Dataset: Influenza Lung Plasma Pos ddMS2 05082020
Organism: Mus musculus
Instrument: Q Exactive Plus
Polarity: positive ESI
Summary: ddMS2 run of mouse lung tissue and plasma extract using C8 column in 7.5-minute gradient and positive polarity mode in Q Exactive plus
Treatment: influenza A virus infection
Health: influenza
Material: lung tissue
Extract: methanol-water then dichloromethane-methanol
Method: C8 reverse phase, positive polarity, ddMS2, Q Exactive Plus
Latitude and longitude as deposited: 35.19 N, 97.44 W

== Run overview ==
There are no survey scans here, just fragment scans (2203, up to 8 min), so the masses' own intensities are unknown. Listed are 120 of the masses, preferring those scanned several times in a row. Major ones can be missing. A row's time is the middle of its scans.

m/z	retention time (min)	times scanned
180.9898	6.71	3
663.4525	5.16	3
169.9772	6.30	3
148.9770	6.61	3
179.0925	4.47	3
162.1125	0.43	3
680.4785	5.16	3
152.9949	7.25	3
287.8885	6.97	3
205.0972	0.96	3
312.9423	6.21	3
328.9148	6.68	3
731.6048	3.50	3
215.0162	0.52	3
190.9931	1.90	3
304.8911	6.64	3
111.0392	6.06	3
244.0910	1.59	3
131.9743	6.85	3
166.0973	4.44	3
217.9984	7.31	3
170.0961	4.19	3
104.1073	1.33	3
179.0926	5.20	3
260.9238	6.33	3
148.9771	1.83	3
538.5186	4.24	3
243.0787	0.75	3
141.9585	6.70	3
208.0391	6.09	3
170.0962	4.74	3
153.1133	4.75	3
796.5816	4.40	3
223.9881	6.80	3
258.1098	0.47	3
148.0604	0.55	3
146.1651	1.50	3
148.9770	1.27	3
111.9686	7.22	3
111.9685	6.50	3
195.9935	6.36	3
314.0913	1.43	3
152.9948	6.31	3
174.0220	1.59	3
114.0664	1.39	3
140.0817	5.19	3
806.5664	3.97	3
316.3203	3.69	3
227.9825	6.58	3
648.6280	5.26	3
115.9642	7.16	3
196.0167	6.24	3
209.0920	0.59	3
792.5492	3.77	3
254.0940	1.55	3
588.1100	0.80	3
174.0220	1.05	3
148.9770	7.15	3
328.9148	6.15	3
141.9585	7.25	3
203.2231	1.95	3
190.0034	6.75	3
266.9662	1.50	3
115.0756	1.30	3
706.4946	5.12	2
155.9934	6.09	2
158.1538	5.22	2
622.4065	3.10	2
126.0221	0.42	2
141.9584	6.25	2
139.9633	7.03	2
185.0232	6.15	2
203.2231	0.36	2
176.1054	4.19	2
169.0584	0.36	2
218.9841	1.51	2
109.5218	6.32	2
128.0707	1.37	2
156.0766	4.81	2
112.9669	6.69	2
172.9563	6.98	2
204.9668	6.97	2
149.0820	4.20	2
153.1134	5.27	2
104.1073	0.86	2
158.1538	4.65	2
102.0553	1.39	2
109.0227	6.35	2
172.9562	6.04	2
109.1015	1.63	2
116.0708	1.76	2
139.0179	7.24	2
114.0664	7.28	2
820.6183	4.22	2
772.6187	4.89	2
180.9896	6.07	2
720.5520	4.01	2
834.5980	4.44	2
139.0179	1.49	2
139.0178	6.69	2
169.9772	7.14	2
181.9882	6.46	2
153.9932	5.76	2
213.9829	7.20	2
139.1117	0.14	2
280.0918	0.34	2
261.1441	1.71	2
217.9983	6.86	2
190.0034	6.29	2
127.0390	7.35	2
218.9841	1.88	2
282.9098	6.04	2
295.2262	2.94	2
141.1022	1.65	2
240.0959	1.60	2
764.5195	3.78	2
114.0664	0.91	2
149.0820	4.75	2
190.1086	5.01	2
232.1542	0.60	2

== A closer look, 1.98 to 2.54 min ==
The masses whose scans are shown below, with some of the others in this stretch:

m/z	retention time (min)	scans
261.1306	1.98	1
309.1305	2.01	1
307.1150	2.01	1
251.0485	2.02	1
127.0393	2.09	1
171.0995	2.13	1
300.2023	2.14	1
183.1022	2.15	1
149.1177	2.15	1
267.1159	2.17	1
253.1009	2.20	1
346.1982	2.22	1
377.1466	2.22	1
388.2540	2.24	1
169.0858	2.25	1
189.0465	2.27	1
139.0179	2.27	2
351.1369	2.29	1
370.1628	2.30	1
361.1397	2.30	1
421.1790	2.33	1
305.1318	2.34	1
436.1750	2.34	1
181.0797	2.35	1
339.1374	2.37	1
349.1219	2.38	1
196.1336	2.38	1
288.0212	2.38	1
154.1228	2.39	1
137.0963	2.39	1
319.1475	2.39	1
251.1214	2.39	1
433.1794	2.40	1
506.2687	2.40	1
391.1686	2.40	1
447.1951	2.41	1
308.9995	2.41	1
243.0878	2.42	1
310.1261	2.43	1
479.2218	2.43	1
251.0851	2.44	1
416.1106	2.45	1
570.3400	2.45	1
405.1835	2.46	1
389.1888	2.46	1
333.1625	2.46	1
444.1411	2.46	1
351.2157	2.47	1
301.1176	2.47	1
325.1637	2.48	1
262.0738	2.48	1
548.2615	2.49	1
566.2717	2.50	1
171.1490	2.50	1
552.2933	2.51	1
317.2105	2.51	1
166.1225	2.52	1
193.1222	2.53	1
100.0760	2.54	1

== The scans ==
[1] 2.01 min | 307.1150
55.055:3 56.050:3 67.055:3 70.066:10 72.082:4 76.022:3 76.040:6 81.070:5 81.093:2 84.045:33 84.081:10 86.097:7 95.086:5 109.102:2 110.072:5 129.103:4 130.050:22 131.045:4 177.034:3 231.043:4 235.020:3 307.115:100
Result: Fragments with one fitting formula: 130.050 C5H8NO3+, 129.103 C6H13N2O+, 110.072 C5H8N3+, 109.102 C8H13+, 95.086 C7H11+, 86.097 C5H12N+, 84.081 C5H10N+, 84.045 C4H6NO+, 81.070 C6H9+, 76.040 C2H6NO2+, 72.082 C4H10N+, 70.066 C4H8N+, 67.055 C5H7+, 56.050 C3H6N+, 55.055 C4H7+. Formula candidates: C12H15N6O4+, score 0.11.

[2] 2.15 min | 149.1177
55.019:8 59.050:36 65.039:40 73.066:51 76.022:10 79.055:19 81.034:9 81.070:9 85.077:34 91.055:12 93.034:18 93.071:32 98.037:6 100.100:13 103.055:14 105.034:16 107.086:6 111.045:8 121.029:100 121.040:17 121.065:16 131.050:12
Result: Likely formula C7H16O3 ([M+H]+, ion C7H17O3+).

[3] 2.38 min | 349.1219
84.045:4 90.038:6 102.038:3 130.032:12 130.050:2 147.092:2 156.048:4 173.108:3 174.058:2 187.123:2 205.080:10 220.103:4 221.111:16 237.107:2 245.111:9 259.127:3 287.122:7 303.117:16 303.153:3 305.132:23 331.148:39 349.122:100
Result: Fragments with one fitting formula: 173.108 C11H13N2+, 147.092 C9H11N2+, 130.050 C5H8NO3+, 84.045 C4H6NO+.

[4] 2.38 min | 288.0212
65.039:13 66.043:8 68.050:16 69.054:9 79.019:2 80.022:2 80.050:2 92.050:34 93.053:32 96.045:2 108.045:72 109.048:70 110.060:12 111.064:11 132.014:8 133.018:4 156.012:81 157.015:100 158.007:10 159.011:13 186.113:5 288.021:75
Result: The ion is C10H11ClN3O3S+. Estimated probability 0.92.
Annotated peaks: 65.039: C5H5+; 68.050: C4H6N+; 92.050: C6H6N+ (C4H5ClN2O3S lost); 108.045: C6H6NO+ (C4H5ClN2O2S lost); 110.060: C6H8NO+ (C4H3ClN2O2S lost); 156.012: C6H6NO2S+ (C4H5ClN2O lost); 159.011: C4H5N3O2S+•; 288.021: C10H11ClN3O3S+ (precursor)

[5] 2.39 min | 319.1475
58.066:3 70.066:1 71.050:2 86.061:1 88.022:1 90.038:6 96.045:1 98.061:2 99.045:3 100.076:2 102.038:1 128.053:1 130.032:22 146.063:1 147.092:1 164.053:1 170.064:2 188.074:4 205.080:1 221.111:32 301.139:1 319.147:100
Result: Formula candidates: C17H23N2O2S+, score 0.84. Top candidate: [M+H]+ of C17H22N2O2S. If C17H23N2O2S+: assigned ions: 221.111 C12H17N2S+, 188.074 C8H14NO2S+, 170.064 C8H12NOS+, 130.032 C5H8NOS+, 100.076 C5H10NO+, 99.045 C5H7O2+, 98.061 C5H8NO+, 90.038 C3H8NS+, 71.050 C4H7O+, 58.066 C3H8N+.

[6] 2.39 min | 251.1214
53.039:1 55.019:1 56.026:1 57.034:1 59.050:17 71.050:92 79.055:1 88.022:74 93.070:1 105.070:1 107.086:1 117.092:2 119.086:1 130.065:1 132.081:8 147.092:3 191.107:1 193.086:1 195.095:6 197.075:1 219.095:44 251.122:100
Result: Fragments with one fitting formula: 132.081 C9H10N+, 71.050 C4H7O+, 59.050 C3H7O+. Formula candidates: C13H19N2OS+, score 0.30.

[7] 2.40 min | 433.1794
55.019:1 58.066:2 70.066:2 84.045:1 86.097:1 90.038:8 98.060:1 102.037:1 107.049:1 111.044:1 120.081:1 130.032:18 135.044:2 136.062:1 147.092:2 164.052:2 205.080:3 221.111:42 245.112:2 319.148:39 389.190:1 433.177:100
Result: Fragments with one fitting formula: 147.092 C9H11N2+. Formula candidates: C22H29N2O5S+, score 0.47.

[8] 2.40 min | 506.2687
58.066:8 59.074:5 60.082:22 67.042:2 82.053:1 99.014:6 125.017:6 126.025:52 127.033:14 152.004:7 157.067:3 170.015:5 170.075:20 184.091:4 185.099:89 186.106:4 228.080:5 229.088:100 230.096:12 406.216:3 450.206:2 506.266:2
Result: Fragments with one fitting formula: 60.082 C3H10N+, 58.066 C3H8N+.

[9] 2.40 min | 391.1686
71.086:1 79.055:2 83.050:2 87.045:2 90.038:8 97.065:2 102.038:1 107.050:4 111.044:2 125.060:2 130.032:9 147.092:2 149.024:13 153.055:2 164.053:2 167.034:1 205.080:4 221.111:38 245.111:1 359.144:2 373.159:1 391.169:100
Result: Formula candidates: C20H27N2O4S+, score 0.59. Top candidate: [M+H]+ of C20H26N2O4S. If C20H27N2O4S+: peaks explained: 359.144 C19H23N2O3S+, 221.111 C12H17N2S+, 205.080 C11H13N2S+, 164.053 C9H10NS+, 153.055 C8H9O3+, 149.024 C8H5O3+, 147.092 C9H11N2+, 130.032 C5H8NOS+, 125.060 C7H9O2+, 111.044 C6H7O2+, 107.050 C7H7O+, 97.065 C6H9O+, 90.038 C3H8NS+, 87.045 C4H7O2+, 83.050 C5H7O+, 79.055 C6H7+.

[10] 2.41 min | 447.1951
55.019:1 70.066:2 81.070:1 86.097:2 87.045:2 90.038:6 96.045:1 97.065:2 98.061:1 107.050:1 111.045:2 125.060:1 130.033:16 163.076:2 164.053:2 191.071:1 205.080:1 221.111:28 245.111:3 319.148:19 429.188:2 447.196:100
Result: Fragments with one fitting formula: 111.045 C6H7O2+, 97.065 C6H9O+, 87.045 C4H7O2+, 86.097 C5H12N+, 70.066 C4H8N+. Formula candidates: C23H31N2O5S+, score 0.38.

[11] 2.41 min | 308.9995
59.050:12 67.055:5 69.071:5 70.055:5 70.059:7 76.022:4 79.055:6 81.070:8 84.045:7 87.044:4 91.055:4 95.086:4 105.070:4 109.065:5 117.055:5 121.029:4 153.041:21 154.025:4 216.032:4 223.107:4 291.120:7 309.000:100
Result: Fragments with one fitting formula: 117.055 C5H9O3+, 105.070 C8H9+, 95.086 C7H11+, 91.055 C7H7+, 87.044 C4H7O2+, 84.045 C4H6NO+, 81.070 C6H9+, 79.055 C6H7+, 69.071 C5H9+, 67.055 C5H7+, 59.050 C3H7O+.

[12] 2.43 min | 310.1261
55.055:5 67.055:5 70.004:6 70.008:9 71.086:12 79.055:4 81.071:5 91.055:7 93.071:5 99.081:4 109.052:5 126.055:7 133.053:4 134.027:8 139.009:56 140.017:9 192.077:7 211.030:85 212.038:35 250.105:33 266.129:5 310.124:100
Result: Fragments with one fitting formula: 99.081 C6H11O+, 93.071 C7H9+, 91.055 C7H7+, 81.071 C6H9+, 79.055 C6H7+, 71.086 C5H11+, 67.055 C5H7+, 55.055 C4H7+.

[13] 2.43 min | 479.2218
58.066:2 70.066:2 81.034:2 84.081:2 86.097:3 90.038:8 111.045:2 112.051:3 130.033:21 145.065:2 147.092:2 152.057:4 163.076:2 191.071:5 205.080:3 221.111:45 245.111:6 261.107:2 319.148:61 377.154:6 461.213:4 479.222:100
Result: No confident match or formula.

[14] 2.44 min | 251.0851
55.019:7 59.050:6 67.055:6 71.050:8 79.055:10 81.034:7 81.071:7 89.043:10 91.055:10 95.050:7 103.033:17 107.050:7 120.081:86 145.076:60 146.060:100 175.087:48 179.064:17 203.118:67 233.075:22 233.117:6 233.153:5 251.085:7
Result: Formula candidates: C12H15N2O2S+, score 0.76. Top candidate: [M+H]+ of C12H14N2O2S. If C12H15N2O2S+: fragment formulas: 233.075 C12H13N2OS+, 203.118 C12H15N2O+, 179.064 C9H11N2S+, 175.087 C10H11N2O+, 146.060 C9H8NO+, 145.076 C9H9N2+, 120.081 C8H10N+, 107.050 C7H7O+, 103.033 C3H7N2S+, 95.050 C6H7O+, 91.055 C7H7+, 89.043 C4H9S+, 81.071 C6H9+, 81.034 C5H5O+, 79.055 C6H7+, 71.050 C4H7O+, 67.055 C5H7+, 59.050 C3H7O+, 55.019 C3H3O+.

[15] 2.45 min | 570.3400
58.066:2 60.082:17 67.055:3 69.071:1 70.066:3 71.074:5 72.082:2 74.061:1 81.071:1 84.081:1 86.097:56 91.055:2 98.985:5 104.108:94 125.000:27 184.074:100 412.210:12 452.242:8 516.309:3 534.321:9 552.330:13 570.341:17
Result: A weak lead: LPC 18:1;O3, C26H52NO10P, [M+H]+. This scan alone may not settle the call. Estimated probability 0.88.
Annotated peaks: 60.082: C3H10N+; 86.097: C5H12N+; 98.985: H4O4P+; 104.108: C5H14NO+; 125.000: C2H6O4P+; 184.074: C5H15NO4P+; 412.210: C17H35NO8P+ (C9H18O2 lost); 452.242: C20H39NO8P+ (C6H14O2 lost); 534.321: C26H49NO8P+ (2 H2O lost); 552.330: C26H51NO9P+ (H2O lost); 570.341: C26H53NO10P+ (precursor)

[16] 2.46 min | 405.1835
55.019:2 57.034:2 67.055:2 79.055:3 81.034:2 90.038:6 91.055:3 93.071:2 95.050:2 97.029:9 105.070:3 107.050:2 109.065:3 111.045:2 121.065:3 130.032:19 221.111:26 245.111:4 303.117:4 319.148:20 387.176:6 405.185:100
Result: Losses from the precursor: H2O to 387.176. Formula candidates: C21H29N2O4S+, score 0.81. Top candidate: [M+H]+ of C21H28N2O4S. If C21H29N2O4S+: assigned ions: 387.176 C21H27N2O3S+, 319.148 C17H23N2O2S+, 303.117 C16H19N2O2S+, 245.111 C14H17N2S+, 221.111 C12H17N2S+, 130.032 C5H8NOS+, 121.065 C8H9O+, 111.045 C6H7O2+, 109.065 C7H9O+, 107.050 C7H7O+, 105.070 C8H9+, 97.029 C5H5O2+, 95.050 C6H7O+, 93.071 C7H9+, 91.055 C7H7+, 90.038 C3H8NS+, 81.034 C5H5O+, 79.055 C6H7+, 67.055 C5H7+, 57.034 C3H5O+, 55.019 C3H3O+.

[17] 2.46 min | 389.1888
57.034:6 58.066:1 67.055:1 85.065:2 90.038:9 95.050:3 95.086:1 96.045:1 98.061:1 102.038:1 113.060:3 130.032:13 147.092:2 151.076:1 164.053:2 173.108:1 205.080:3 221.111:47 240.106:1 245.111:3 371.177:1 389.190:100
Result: Likely formula C21H28N2O3S ([M+H]+, ion C21H29N2O3S+). Estimated probability 0.84.
Annotated peaks: 57.034: C3H5O+; 90.038: C3H8NS+; 95.050: C6H7O+; 113.060: C6H9O2+; 130.032: C5H8NOS+; 147.092: C9H11N2+; 205.080: C11H13N2S+ (C10H16O3 lost); 221.111: C12H17N2S+ (C9H12O3 lost); 389.190: C21H29N2O3S+ (precursor)

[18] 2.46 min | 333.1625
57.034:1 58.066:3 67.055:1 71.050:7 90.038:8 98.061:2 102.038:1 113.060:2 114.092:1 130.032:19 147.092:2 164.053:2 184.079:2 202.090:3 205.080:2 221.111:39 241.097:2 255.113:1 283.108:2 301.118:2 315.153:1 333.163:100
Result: Formula candidates: C18H25N2O2S+, score 0.89. Top candidate: [M+H]+ of C18H24N2O2S. If C18H25N2O2S+: peaks explained: 221.111 C12H17N2S+, 205.080 C11H13N2S+, 202.090 C9H16NO2S+, 184.079 C9H14NOS+, 147.092 C9H11N2+, 130.032 C5H8NOS+, 113.060 C6H9O2+, 98.061 C5H8NO+, 90.038 C3H8NS+, 71.050 C4H7O+, 58.066 C3H8N+.

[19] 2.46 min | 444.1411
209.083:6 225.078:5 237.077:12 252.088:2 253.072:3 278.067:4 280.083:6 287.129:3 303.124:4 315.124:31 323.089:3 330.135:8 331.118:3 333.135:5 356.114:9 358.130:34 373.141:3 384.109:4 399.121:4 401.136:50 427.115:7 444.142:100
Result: Reads as metal adduct ion. Estimated probability 0.58.

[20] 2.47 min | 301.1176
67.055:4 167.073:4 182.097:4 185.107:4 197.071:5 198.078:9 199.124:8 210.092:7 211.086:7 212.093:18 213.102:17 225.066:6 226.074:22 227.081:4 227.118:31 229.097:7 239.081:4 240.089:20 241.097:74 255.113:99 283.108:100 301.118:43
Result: Likely formula C16H16N2O4 ([M+H]+, ion C16H17N2O4+). Estimated probability 0.88.
Annotated peaks: 67.055: C5H7+; 182.097: C13H12N+ (C3H5NO4 lost); 197.071: C12H9N2O+ (C4H8O3 lost); 198.078: C9H12NO4+ (C7H5N lost); 199.124: C13H15N2+ (C3H2O4 lost); 210.092: C14H12NO+ (C2H5NO3 lost); 212.093: C10H14NO4+ (C6H3N lost); 213.102: C13H13N2O+ (C3H4O3 lost); 225.066: C13H9N2O2+ (C3H8O2 lost); 226.074: C13H10N2O2+•; 227.118: C14H15N2O+ (C2H2O3 lost); 241.097: C14H13N2O2+ (C2H4O2 lost); 255.113: C15H15N2O2+ (CH2O2 lost); 301.118: C16H17N2O4+ (precursor)
Possible structures for C16H16N2O4 [M+H]+ (probability): C=CC1=C(C)C(=CC2=NC(=O)C(CCC(=O)O)=C2C)NC1=O 15%; other 85%

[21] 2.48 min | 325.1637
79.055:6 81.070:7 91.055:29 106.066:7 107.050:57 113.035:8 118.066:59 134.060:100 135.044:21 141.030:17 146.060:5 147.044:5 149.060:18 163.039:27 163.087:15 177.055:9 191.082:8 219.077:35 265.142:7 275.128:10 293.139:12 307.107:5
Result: Tentative composition C17H25O6+. Much of the strong signal is not assigned to this ion.

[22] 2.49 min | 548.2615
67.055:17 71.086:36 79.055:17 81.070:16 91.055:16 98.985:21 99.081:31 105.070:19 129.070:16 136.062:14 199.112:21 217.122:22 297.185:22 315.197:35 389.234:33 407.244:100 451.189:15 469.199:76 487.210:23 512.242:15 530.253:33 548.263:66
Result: Tentative composition C25H43NO10P+. Estimated probability 0.75.
Annotated peaks: 67.055: C5H7+; 71.086: C5H11+; 79.055: C6H7+; 81.070: C6H9+; 91.055: C7H7+; 98.985: H4O4P+; 99.081: C6H11O+; 105.070: C8H9+; 129.070: C10H9+; 199.112: C14H15O+; 315.197: C20H27O3+; 389.234: C23H33O5+; 407.244: C23H35O6+ (C2H8NO4P lost); 451.189: C23H32O7P+; 487.210: C23H36O9P+ (C2H7NO lost); 512.242: C25H39NO8P+ (2 H2O lost); 530.253: C25H41NO9P+ (H2O lost); 548.263: C25H43NO10P+ (precursor)

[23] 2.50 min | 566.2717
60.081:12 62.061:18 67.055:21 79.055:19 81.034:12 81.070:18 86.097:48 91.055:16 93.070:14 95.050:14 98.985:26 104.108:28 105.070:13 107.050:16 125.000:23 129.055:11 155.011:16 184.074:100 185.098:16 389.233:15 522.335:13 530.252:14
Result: Tentative composition C25H45NO11P+. Estimated probability 0.68.
Annotated peaks: 60.081: C3H10N+; 62.061: C2H8NO+; 67.055: C5H7+; 79.055: C6H7+; 81.034: C5H5O+; 81.070: C6H9+; 86.097: C5H12N+; 91.055: C7H7+; 93.070: C7H9+; 95.050: C6H7O+; 98.985: H4O4P+; 104.108: C5H14NO+; 105.070: C8H9+; 107.050: C7H7O+; 125.000: C2H6O4P+; 129.055: C6H9O3+; 155.011: C3H8O5P+; 184.074: C5H15NO4P+; 185.098: C13H13O+; 530.252: C25H41NO9P+ (2 H2O lost)

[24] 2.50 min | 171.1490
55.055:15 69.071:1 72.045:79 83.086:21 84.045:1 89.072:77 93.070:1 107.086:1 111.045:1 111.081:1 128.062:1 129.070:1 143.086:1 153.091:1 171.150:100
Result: Likely formula C9H18N2O ([M+H]+, ion C9H19N2O+). Estimated probability 0.90.
Annotated peaks: 55.055: C4H7+ (C5H12N2O lost); 72.045: C3H6NO+ (C6H13N lost); 83.086: C6H11+ (C3H8N2O lost); 89.072: C3H9N2O+ (C6H10 lost); 171.150: C9H19N2O+ (precursor)
Possible structures for C9H18N2O [M+H]+ (probability): 3-Cyclohexyl-1,1-dimethylurea, CN(C)C(=O)NC1CCCCC1 28%; other 72%

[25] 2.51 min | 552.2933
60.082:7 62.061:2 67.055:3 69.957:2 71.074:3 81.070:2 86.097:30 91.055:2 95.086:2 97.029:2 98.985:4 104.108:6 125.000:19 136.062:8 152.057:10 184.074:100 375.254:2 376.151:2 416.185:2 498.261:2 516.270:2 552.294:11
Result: Fragments with one fitting formula: 104.108 C5H14NO+, 86.097 C5H12N+, 60.082 C3H10N+.

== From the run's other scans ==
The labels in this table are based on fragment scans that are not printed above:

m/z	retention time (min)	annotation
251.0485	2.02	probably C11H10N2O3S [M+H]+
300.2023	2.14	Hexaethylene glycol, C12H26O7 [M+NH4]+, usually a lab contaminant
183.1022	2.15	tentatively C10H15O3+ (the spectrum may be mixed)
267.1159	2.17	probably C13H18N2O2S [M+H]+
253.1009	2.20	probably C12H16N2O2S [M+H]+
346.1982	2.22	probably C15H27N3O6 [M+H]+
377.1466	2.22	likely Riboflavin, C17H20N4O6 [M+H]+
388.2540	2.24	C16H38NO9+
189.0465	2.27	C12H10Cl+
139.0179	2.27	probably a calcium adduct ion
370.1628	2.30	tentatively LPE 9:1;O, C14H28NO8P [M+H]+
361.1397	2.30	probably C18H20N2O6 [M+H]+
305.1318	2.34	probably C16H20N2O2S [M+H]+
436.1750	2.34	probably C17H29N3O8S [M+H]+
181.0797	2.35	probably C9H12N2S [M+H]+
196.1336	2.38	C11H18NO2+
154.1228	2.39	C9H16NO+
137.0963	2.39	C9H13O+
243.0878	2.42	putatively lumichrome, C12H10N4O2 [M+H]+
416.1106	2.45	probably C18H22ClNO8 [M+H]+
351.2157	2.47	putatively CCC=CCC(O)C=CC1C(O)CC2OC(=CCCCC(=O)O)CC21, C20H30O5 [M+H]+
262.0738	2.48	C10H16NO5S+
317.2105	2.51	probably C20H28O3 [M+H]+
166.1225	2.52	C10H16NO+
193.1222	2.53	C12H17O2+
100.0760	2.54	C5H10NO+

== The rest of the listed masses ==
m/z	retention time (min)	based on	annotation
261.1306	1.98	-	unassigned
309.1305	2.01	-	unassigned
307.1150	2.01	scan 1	unassigned
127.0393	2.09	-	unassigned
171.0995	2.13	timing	probably [M+Na]+ of the molecule that gives 149.1177 (C7H16O3)
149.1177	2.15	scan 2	probably C7H16O3 [M+H]+
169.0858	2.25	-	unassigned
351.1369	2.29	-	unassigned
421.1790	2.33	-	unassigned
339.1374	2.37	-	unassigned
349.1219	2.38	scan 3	unassigned
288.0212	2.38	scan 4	C10H11ClN3O3S+
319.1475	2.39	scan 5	unassigned
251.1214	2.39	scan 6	unassigned
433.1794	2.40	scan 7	unassigned
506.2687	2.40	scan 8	unassigned
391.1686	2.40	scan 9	unassigned
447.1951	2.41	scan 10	unassigned
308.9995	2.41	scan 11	unassigned
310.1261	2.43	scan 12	unassigned
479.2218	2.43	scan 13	unassigned
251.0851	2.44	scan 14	unassigned
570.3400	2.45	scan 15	tentatively LPC 18:1;O3, C26H52NO10P [M+H]+
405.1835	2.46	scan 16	unassigned
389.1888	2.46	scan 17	probably C21H28N2O3S [M+H]+
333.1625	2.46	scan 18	unassigned
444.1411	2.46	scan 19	probably a metal adduct ion
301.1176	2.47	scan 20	probably C16H16N2O4 [M+H]+
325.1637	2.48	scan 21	tentatively C17H25O6+ (the spectrum may be mixed)
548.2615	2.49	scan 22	tentatively C25H43NO10P+
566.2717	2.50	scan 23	tentatively C25H45NO11P+
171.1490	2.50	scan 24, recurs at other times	probably C9H18N2O [M+H]+ (perhaps background, or a peak's tail)
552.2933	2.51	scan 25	unassigned

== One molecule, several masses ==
- At 2.15 min, 2 masses probably come from one molecule, C7H16O3: 149.1177 [M+H]+ and 171.0995 [M+Na]+.